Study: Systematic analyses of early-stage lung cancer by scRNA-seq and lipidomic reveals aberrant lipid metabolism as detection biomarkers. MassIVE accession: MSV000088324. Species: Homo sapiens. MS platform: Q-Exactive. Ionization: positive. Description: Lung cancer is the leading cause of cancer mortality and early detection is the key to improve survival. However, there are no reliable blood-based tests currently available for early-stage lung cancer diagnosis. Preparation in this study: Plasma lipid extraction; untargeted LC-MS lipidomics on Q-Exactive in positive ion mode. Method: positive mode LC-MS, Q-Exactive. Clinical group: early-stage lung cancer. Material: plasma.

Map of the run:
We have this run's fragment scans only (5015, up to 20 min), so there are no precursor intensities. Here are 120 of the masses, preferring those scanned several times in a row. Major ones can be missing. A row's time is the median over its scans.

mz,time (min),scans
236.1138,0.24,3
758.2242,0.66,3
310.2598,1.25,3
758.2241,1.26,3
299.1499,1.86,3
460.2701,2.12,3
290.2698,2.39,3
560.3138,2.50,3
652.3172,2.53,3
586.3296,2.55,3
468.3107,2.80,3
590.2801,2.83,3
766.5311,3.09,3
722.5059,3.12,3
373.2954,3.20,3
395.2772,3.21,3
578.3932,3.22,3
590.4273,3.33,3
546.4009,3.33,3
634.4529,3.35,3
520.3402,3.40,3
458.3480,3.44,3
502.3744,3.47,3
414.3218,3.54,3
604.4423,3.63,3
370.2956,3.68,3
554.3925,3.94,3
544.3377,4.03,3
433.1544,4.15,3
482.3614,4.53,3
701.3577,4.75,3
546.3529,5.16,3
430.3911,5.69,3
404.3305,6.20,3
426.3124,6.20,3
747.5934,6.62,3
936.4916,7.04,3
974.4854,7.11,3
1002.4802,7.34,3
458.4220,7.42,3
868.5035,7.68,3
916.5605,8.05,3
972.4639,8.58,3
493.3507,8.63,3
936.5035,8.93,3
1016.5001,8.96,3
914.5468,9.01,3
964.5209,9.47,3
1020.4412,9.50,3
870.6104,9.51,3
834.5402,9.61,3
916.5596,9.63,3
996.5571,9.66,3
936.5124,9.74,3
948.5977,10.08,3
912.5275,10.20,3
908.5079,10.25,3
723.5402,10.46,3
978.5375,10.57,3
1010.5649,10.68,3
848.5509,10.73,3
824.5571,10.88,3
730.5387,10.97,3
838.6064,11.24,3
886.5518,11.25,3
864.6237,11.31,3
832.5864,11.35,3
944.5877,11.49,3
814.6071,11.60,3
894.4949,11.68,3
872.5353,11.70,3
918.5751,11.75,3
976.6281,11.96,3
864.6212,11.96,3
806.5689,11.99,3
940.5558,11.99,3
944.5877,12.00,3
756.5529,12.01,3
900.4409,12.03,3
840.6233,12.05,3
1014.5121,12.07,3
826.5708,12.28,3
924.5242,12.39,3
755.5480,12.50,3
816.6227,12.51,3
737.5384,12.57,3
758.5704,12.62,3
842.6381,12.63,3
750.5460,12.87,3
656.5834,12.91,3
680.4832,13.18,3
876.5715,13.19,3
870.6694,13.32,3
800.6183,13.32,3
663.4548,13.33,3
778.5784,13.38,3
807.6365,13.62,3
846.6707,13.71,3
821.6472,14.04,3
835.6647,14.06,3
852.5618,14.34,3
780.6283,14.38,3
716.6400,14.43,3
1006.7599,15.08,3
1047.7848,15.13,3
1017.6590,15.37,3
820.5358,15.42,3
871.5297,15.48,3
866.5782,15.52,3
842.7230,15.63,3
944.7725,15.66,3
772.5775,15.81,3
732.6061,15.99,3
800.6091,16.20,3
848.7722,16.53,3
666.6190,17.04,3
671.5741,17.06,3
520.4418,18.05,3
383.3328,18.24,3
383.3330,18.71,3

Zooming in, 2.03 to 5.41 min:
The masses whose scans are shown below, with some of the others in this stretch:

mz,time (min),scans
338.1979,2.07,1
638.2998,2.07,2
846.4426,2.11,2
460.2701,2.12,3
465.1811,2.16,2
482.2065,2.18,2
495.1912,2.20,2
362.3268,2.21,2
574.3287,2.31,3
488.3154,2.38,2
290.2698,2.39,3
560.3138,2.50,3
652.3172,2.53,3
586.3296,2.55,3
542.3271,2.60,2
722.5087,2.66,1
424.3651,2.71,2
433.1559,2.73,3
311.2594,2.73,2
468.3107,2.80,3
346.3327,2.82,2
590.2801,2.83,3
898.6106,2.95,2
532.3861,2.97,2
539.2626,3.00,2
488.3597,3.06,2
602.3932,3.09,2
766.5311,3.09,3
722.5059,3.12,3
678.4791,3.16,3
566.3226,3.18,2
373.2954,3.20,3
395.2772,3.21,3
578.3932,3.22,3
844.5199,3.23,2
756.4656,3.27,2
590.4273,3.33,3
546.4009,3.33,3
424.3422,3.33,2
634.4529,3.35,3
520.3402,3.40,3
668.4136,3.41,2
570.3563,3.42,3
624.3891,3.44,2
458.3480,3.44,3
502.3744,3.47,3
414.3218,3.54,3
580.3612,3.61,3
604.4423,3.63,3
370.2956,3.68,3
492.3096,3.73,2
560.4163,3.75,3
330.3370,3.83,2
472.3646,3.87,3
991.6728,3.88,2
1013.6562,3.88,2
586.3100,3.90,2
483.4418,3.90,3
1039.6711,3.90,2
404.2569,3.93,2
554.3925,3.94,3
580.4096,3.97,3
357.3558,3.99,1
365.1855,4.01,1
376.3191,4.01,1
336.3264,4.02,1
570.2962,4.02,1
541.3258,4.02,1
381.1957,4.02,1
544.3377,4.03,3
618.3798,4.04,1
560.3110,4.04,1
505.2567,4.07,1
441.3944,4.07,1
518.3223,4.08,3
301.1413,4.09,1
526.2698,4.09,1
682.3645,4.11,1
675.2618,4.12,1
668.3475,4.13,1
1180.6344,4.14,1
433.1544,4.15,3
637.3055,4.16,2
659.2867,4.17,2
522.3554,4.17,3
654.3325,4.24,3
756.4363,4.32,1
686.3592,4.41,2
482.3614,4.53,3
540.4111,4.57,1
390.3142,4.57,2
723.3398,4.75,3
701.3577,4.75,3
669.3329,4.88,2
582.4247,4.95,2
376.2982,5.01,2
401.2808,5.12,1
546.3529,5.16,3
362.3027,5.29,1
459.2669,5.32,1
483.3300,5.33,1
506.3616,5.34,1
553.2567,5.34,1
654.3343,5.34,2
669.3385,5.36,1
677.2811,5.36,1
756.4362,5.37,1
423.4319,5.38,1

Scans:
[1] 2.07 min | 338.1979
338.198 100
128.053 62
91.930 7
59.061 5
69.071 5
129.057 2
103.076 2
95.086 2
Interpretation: Small ions: 69.071 C5H9+, 59.061 C2H7N2+. No formula scored well. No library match.

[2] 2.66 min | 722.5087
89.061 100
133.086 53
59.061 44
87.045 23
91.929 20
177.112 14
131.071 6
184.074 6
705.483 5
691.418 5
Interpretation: Likely formula C37H68O12 ([M+NH4]+, ion C37H72NO12+). A better scan would help confirm this.
Chance of each structure for C37H68O12 [M+NH4]+: 0.36 CCCCCCCCCc1ccc(OCCOCCOCCOCCOCCOCCOCCOCCOCCOCCOCCO)cc1; 0.64 other

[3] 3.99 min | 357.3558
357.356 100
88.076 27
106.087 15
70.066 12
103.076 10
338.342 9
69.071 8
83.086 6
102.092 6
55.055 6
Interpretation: Small ions: 106.087 C4H12NO2+, 88.076 C4H10NO+, 83.086 C6H11+, 70.066 C4H8N+, 69.071 C5H9+. Commonly read as 70.066 (proline immonium), though other structures fit. No formula scored well. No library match.

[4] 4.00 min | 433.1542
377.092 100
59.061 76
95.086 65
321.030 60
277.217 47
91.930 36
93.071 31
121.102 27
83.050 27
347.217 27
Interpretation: Mass differences fit C4H8 to 377.092. Small ions: 121.102 C9H13+, 95.086 C7H11+, 93.071 C7H9+, 59.061 C2H7N2+. Candidate ion formulas, none certain: C28H21N2O3+, score 0.10. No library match.

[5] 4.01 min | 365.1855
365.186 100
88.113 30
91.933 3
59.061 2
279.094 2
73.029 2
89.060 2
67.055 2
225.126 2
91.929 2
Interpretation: Ion formula probably C22H25N2O3+. A better scan would help confirm this.

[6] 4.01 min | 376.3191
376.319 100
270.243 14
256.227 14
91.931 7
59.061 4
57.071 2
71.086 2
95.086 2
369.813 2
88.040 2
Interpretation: Small ions: 95.086 C7H11+, 88.040 C3H6NO2+, 71.086 C5H11+, 59.061 C2H7N2+, 57.071 C4H9+. No formula scored well. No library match.

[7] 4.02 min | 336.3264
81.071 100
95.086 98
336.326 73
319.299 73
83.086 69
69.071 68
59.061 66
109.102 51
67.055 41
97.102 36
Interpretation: Assigned product ions: 95.086 C7H11+, 83.086 C6H11+, 81.071 C6H9+, 69.071 C5H9+. A weak lead: FA 22:2 amide, C22H41NO, [M+H]+.

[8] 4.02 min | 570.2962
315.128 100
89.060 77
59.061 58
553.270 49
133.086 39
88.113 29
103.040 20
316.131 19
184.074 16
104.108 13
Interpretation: Mass differences fit NH3 to 553.270. Small ions: 104.108 C5H14NO+, 103.040 C4H7O3+, 89.060 C4H9O2+, 88.113 C5H14N+, 59.061 C2H7N2+. Commonly read as 89.060 (polyethylene glycol unit), though other structures fit. Candidate ion formulas, none certain: C26H44N5O7S+, score 0.09. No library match.

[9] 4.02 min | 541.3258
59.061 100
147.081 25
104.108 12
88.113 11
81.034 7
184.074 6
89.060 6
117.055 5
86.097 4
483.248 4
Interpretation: Ion formula probably C27H51NaO7P+. Another ion of the same compound would help confirm this. Much of the strong signal is not assigned to this ion.

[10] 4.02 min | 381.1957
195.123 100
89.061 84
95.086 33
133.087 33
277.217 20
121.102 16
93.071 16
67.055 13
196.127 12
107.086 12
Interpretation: Small ions: 121.102 C9H13+, 95.086 C7H11+, 93.071 C7H9+, 89.061 C4H9O2+, 67.055 C5H7+. Commonly read as 89.061 (polyethylene glycol unit), though other structures fit. No formula scored well. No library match.

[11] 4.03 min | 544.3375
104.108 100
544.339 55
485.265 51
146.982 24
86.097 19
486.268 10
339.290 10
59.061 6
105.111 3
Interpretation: The precursor loses C3H9N (trimethylamine) to 485.265. Diagnostic: 104.108 choline. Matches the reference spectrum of LPC 18:1: C26H52NO7P, ion [M+Na]+. The chain is known only by its carbons and double bonds.

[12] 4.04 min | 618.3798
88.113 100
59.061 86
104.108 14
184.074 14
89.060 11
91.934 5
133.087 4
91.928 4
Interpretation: Small ions: 104.108 C5H14NO+, 89.060 C4H9O2+, 88.113 C5H14N+, 59.061 C2H7N2+. No formula scored well. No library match.

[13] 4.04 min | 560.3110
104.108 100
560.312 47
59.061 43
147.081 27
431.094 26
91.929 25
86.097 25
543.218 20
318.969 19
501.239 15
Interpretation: Appears at about the same time as scan 11, and together they fit one molecule, C26H52NO7P, as [M+Na]+ there and [M+K]+ here. That would make the ion C26H52KNO7P+.

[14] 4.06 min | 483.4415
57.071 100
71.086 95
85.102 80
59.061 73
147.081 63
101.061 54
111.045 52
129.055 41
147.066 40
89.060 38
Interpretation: Assigned ions: 147.081 C10H11O+, 111.045 C6H7O2+, 101.061 C5H9O2+, 85.102 C6H13+, 71.086 C5H11+, 57.071 C4H9+. Likely formula C30H58O4 ([M+H]+, ion C30H59O4+).
Chance of each structure for C30H58O4 [M+H]+: 0.07 bis(10-methylundecyl) hexanedioate, CC(C)CCCCCCCCCOC(=O)CCCCC(=O)OCCCCCCCCCC(C)C; 0.04 didodecyl hexanedioate, CCCCCCCCCCCCOC(=O)CCCCC(=O)OCCCCCCCCCCCC; 0.89 other

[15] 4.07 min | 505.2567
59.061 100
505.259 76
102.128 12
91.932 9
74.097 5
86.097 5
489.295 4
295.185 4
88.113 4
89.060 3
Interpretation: Small ions: 102.128 C6H16N+, 86.097 C5H12N+, 74.097 C4H12N+, 59.061 C2H7N2+. No formula scored well. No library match.

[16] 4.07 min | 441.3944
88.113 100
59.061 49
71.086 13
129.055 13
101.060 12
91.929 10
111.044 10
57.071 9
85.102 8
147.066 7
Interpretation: Ion formula probably C27H53O4+. A better scan would help confirm this. Much of the strong signal is not assigned to this ion.

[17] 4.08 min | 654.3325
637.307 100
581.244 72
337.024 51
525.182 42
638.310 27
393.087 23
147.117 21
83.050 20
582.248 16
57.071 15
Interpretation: Mass differences fit NH3 to 637.307. [M+NH4]+ of C33H50O8P2; best candidate, uncertain: CC(C)(C)c1ccc(OP2(=O)OCC3(CO2)COP(=O)(Oc2ccc(C(C)(C)C)cc2C(C)(C)C)OC3)c(C(C)(C)C)c1.
Chance of each structure for C33H50O8P2 [M+NH4]+: 0.64 CC(C)(C)c1ccc(OP2(=O)OCC3(CO2)COP(=O)(Oc2ccc(C(C)(C)C)cc2C(C)(C)C)OC3)c(C(C)(C)C)c1; 0.36 other

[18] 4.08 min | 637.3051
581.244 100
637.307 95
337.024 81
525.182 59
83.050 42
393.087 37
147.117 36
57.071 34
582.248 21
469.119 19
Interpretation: Comes out with scan 17, and the two masses fit one molecule, C33H50O8P2, as [M+NH4]+ there and [M+H]+ here. That would make the ion C33H51O8P2+.

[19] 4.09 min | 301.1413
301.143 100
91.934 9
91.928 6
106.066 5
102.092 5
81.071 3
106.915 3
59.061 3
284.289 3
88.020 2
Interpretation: Small ions: 106.066 C7H8N+, 81.071 C6H9+, 59.061 C2H7N2+. No formula scored well. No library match.

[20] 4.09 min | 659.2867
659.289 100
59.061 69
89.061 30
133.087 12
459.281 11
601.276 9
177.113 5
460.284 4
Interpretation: Comes out with scan 17, and together they fit one molecule, C33H50O8P2, as [M+NH4]+ there and [M+Na]+ here. The ion is then C33H50NaO8P2+.

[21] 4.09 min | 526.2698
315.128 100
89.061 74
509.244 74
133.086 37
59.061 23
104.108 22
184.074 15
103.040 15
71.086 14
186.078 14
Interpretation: Mass differences fit NH3 to 509.244. Small ions: 104.108 C5H14NO+, 103.040 C4H7O3+, 89.061 C4H9O2+, 71.086 C5H11+, 59.061 C2H7N2+. Commonly read as 104.108 (choline), 89.061 (polyethylene glycol unit), though other structures fit. No formula scored well. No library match.

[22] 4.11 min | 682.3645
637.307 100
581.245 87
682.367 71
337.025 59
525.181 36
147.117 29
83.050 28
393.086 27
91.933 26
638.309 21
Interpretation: Mass differences fit C2H7N to 637.307. No formula scored well. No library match.

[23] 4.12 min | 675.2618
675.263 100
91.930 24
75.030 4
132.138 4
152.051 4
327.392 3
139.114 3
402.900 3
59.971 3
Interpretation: Ion formula probably C33H50KO8P2+. Another ion of the same compound would help confirm this.

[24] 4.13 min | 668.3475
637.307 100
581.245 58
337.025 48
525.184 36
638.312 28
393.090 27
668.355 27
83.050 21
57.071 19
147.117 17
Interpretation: Mass differences fit CH5N to 637.307. Small ions: 57.071 C4H9+. No formula scored well. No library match.

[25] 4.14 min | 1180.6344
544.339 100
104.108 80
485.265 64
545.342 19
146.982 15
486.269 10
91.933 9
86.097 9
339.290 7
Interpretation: Small ions: 104.108 C5H14NO+, 86.097 C5H12N+. Commonly read as 104.108 (choline), though other structures fit. No formula scored well. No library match.

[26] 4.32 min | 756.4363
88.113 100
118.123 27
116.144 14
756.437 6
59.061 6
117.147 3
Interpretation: Small ions: 118.123 C6H16NO+, 116.144 C7H18N+, 88.113 C5H14N+, 59.061 C2H7N2+. No formula scored well. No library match.

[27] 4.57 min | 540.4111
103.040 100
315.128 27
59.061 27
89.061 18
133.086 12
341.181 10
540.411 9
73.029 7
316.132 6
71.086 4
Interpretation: Small ions: 103.040 C4H7O3+, 89.061 C4H9O2+, 73.029 C3H5O2+, 59.061 C2H7N2+. Commonly read as 89.061 (polyethylene glycol unit), though other structures fit. No formula scored well. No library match.

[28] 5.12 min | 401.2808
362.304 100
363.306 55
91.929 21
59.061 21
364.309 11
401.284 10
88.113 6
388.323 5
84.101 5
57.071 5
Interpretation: Small ions: 88.113 C5H14N+, 59.061 C2H7N2+, 57.071 C4H9+. No formula scored well. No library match.

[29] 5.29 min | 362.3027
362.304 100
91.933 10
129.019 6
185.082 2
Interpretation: Ion formula probably C21H41NNaO2+. Another ion of the same compound would help confirm this.

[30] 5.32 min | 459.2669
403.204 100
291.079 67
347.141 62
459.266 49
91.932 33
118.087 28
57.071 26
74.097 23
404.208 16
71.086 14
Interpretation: Mass differences fit C4H8 to 403.204. Small ions: 118.087 C5H12NO2+, 74.097 C4H12N+, 71.086 C5H11+, 57.071 C4H9+. No formula scored well. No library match.

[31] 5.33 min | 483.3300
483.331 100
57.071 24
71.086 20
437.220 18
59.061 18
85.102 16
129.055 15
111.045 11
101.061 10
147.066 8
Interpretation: Small ions: 85.102 C6H13+, 71.086 C5H11+, 59.061 C2H7N2+, 57.071 C4H9+. No formula scored well. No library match.

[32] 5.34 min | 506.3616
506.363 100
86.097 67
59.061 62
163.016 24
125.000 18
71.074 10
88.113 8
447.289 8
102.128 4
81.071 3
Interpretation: Mass differences fit C3H9N to 447.289. Ion formula probably C26H53NO6P+. A better scan would help confirm this.

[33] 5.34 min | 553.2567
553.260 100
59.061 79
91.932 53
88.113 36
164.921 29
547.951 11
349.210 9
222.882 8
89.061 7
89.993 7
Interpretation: Small ions: 89.061 C4H9O2+, 88.113 C5H14N+, 59.061 C2H7N2+. No formula scored well. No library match.

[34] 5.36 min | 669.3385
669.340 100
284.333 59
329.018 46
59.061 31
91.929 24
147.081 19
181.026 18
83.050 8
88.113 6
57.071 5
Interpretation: Small ions: 88.113 C5H14N+, 59.061 C2H7N2+, 57.071 C4H9+. No formula scored well. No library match.

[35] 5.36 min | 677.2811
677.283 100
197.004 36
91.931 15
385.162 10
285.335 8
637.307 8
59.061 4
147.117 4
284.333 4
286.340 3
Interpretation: Small ions: 59.061 C2H7N2+. No formula scored well. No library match.

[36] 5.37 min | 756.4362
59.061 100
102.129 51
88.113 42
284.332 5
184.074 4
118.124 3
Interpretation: Small ions: 102.129 C6H16N+, 88.113 C5H14N+, 59.061 C2H7N2+. No formula scored well. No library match.

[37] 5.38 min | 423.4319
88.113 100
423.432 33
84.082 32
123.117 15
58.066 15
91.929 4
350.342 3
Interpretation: Fragments: 123.117 C9H15+, 88.113 C5H14N+, 84.082 C5H10N+. [M+H]+ of C27H54N2O; probably N-(2,2,6,6-tetramethylpiperidin-4-yl)octadecanamide, CCCCCCCCCCCCCCCCCC(=O)NC1CC(C)(C)NC(C)(C)C1 or a near isomer.

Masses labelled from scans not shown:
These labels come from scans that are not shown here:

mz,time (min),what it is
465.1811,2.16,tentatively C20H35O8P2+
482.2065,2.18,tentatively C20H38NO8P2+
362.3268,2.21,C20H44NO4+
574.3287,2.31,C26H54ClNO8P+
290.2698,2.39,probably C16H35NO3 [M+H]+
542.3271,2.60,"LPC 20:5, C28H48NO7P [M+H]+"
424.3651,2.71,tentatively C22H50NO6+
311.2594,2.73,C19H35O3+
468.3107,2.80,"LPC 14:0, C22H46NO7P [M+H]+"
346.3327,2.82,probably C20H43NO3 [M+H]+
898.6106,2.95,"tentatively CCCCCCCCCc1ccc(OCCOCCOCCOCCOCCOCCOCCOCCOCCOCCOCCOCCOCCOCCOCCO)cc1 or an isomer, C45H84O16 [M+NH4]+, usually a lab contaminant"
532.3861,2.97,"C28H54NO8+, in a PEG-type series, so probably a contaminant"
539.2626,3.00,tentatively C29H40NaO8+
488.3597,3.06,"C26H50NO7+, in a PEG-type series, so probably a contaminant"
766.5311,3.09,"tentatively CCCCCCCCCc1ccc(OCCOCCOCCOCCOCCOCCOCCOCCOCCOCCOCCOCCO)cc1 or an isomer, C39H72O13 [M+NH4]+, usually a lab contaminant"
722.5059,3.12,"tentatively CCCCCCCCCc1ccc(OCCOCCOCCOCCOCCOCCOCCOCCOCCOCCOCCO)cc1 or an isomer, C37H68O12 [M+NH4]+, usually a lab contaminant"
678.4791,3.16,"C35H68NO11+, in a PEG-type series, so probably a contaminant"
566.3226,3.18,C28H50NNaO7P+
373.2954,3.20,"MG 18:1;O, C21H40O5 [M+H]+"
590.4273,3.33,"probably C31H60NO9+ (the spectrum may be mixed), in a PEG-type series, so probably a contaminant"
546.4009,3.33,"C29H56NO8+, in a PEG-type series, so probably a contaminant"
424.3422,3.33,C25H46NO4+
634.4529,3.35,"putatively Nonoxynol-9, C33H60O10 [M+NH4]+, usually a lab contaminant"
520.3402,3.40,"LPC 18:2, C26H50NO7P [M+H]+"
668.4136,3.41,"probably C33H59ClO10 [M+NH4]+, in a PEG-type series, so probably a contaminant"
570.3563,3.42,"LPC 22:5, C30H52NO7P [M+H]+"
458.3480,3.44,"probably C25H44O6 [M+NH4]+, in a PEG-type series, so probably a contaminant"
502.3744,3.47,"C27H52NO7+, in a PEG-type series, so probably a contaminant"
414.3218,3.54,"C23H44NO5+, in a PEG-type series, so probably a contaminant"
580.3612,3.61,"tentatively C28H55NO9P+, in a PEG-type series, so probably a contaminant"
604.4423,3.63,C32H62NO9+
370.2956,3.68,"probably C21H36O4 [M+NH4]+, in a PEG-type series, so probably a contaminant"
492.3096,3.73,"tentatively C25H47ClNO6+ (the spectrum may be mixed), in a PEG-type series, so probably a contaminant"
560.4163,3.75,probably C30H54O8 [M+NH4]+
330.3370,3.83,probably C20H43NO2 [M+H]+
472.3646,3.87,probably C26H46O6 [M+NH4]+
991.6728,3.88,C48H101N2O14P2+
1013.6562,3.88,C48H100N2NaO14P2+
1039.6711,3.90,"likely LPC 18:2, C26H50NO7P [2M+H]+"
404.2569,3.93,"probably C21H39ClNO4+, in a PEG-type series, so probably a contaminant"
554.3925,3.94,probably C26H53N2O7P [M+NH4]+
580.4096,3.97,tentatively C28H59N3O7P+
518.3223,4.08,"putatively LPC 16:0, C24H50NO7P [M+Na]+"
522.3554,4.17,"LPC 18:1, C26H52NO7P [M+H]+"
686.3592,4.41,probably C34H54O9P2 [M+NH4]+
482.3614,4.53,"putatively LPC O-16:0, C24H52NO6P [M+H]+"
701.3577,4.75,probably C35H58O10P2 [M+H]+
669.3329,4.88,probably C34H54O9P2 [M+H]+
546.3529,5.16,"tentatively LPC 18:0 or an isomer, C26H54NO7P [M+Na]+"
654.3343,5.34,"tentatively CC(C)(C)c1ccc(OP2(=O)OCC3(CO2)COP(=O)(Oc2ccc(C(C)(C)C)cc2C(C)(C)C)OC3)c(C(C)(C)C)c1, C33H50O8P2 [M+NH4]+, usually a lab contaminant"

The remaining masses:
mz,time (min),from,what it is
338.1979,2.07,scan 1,unknown
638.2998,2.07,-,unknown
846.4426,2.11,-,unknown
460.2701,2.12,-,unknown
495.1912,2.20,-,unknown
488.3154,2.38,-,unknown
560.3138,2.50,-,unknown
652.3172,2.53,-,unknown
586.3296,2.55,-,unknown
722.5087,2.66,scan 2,"probably C37H68O12 [M+NH4]+, in a PEG-type series, so probably a contaminant"
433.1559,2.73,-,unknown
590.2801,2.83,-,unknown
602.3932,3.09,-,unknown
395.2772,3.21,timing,probably [M+Na]+ of the molecule that gives 373.2954 (MG 18:1;O)
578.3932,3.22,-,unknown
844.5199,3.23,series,"likely an ethoxylated polymer, in a series 44.026 Da apart in neutral mass"
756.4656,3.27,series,"likely an ethoxylated polymer, in a series 44.026 Da apart in neutral mass"
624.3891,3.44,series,"likely an ethoxylated polymer, in a series 44.026 Da apart in neutral mass"
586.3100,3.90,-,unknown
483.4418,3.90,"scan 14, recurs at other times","probably C30H58O4 [M+H]+ (perhaps background, or a peak's tail)"
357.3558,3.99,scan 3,unknown
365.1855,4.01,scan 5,tentatively C22H25N2O3+
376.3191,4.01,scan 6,unknown
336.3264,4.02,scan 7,"tentatively FA 22:2 amide, C22H41NO [M+H]+, usually a lab contaminant"
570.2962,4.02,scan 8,unknown
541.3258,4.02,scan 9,tentatively C27H51NaO7P+ (the spectrum may be mixed)
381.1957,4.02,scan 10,unknown
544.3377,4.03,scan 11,"putatively LPC 18:1, C26H52NO7P [M+Na]+"
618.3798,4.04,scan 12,unknown
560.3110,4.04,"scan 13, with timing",probably [M+K]+ of the molecule that gives 544.3377 (putatively LPC 18:1)
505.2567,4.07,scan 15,unknown
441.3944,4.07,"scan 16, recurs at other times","tentatively C27H53O4+ (the spectrum may be mixed) (perhaps background, or a peak's tail)"
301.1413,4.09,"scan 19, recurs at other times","unknown (perhaps background, or a peak's tail)"
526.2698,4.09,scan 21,unknown
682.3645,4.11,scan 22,unknown
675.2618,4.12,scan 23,tentatively C33H50KO8P2+
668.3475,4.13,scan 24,unknown
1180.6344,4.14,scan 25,unknown
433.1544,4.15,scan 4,unknown
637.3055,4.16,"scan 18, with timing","probably [M+H]+ of the molecule that gives 654.3325 (C33H50O8P2), usually a lab contaminant"
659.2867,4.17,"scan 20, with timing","probably [M+Na]+ of the molecule that gives 654.3325 (C33H50O8P2), usually a lab contaminant"
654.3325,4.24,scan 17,"tentatively CC(C)(C)c1ccc(OP2(=O)OCC3(CO2)COP(=O)(Oc2ccc(C(C)(C)C)cc2C(C)(C)C)OC3)c(C(C)(C)C)c1, C33H50O8P2 [M+NH4]+, usually a lab contaminant"
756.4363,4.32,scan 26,unknown
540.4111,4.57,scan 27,unknown
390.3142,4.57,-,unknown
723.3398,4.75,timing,probably [M+Na]+ of the molecule that gives 701.3577 (C35H58O10P2)
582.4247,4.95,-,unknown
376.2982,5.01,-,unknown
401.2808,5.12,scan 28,unknown
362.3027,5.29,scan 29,tentatively C21H41NNaO2+
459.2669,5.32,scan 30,unknown
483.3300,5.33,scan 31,unknown
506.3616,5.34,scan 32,tentatively C26H53NO6P+
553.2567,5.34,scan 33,unknown
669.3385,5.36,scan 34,unknown
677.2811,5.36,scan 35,unknown
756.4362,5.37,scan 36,unknown
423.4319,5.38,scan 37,"likely N-(2,2,6,6-tetramethylpiperidin-4-yl)octadecanamide or an isomer, C27H54N2O [M+H]+, usually a lab contaminant"

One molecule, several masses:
- At 3.20 min, 2 masses probably come from one molecule, MG 18:1;O (C21H40O5): 373.2954 [M+H]+ and 395.2772 [M+Na]+.
- At 4.03 min, 2 masses probably come from one molecule, putatively LPC 18:1 (C26H52NO7P): 544.3377 [M+Na]+ and 560.3110 [M+K]+.
- At 4.24 min, 3 masses probably come from one molecule, tentatively CC(C)(C)c1ccc(OP2(=O)OCC3(CO2)COP(=O)(Oc2ccc(C(C)(C)C)cc2C(C)(C)C)OC3)c(C(C)(C)C)c1 (C33H50O8P2), usually a lab contaminant: 654.3325 [M+NH4]+, 637.3055 [M+H]+ and 659.2867 [M+Na]+.
- At 4.75 min, 2 masses probably come from one molecule, C35H58O10P2: 701.3577 [M+H]+ and 723.3398 [M+Na]+.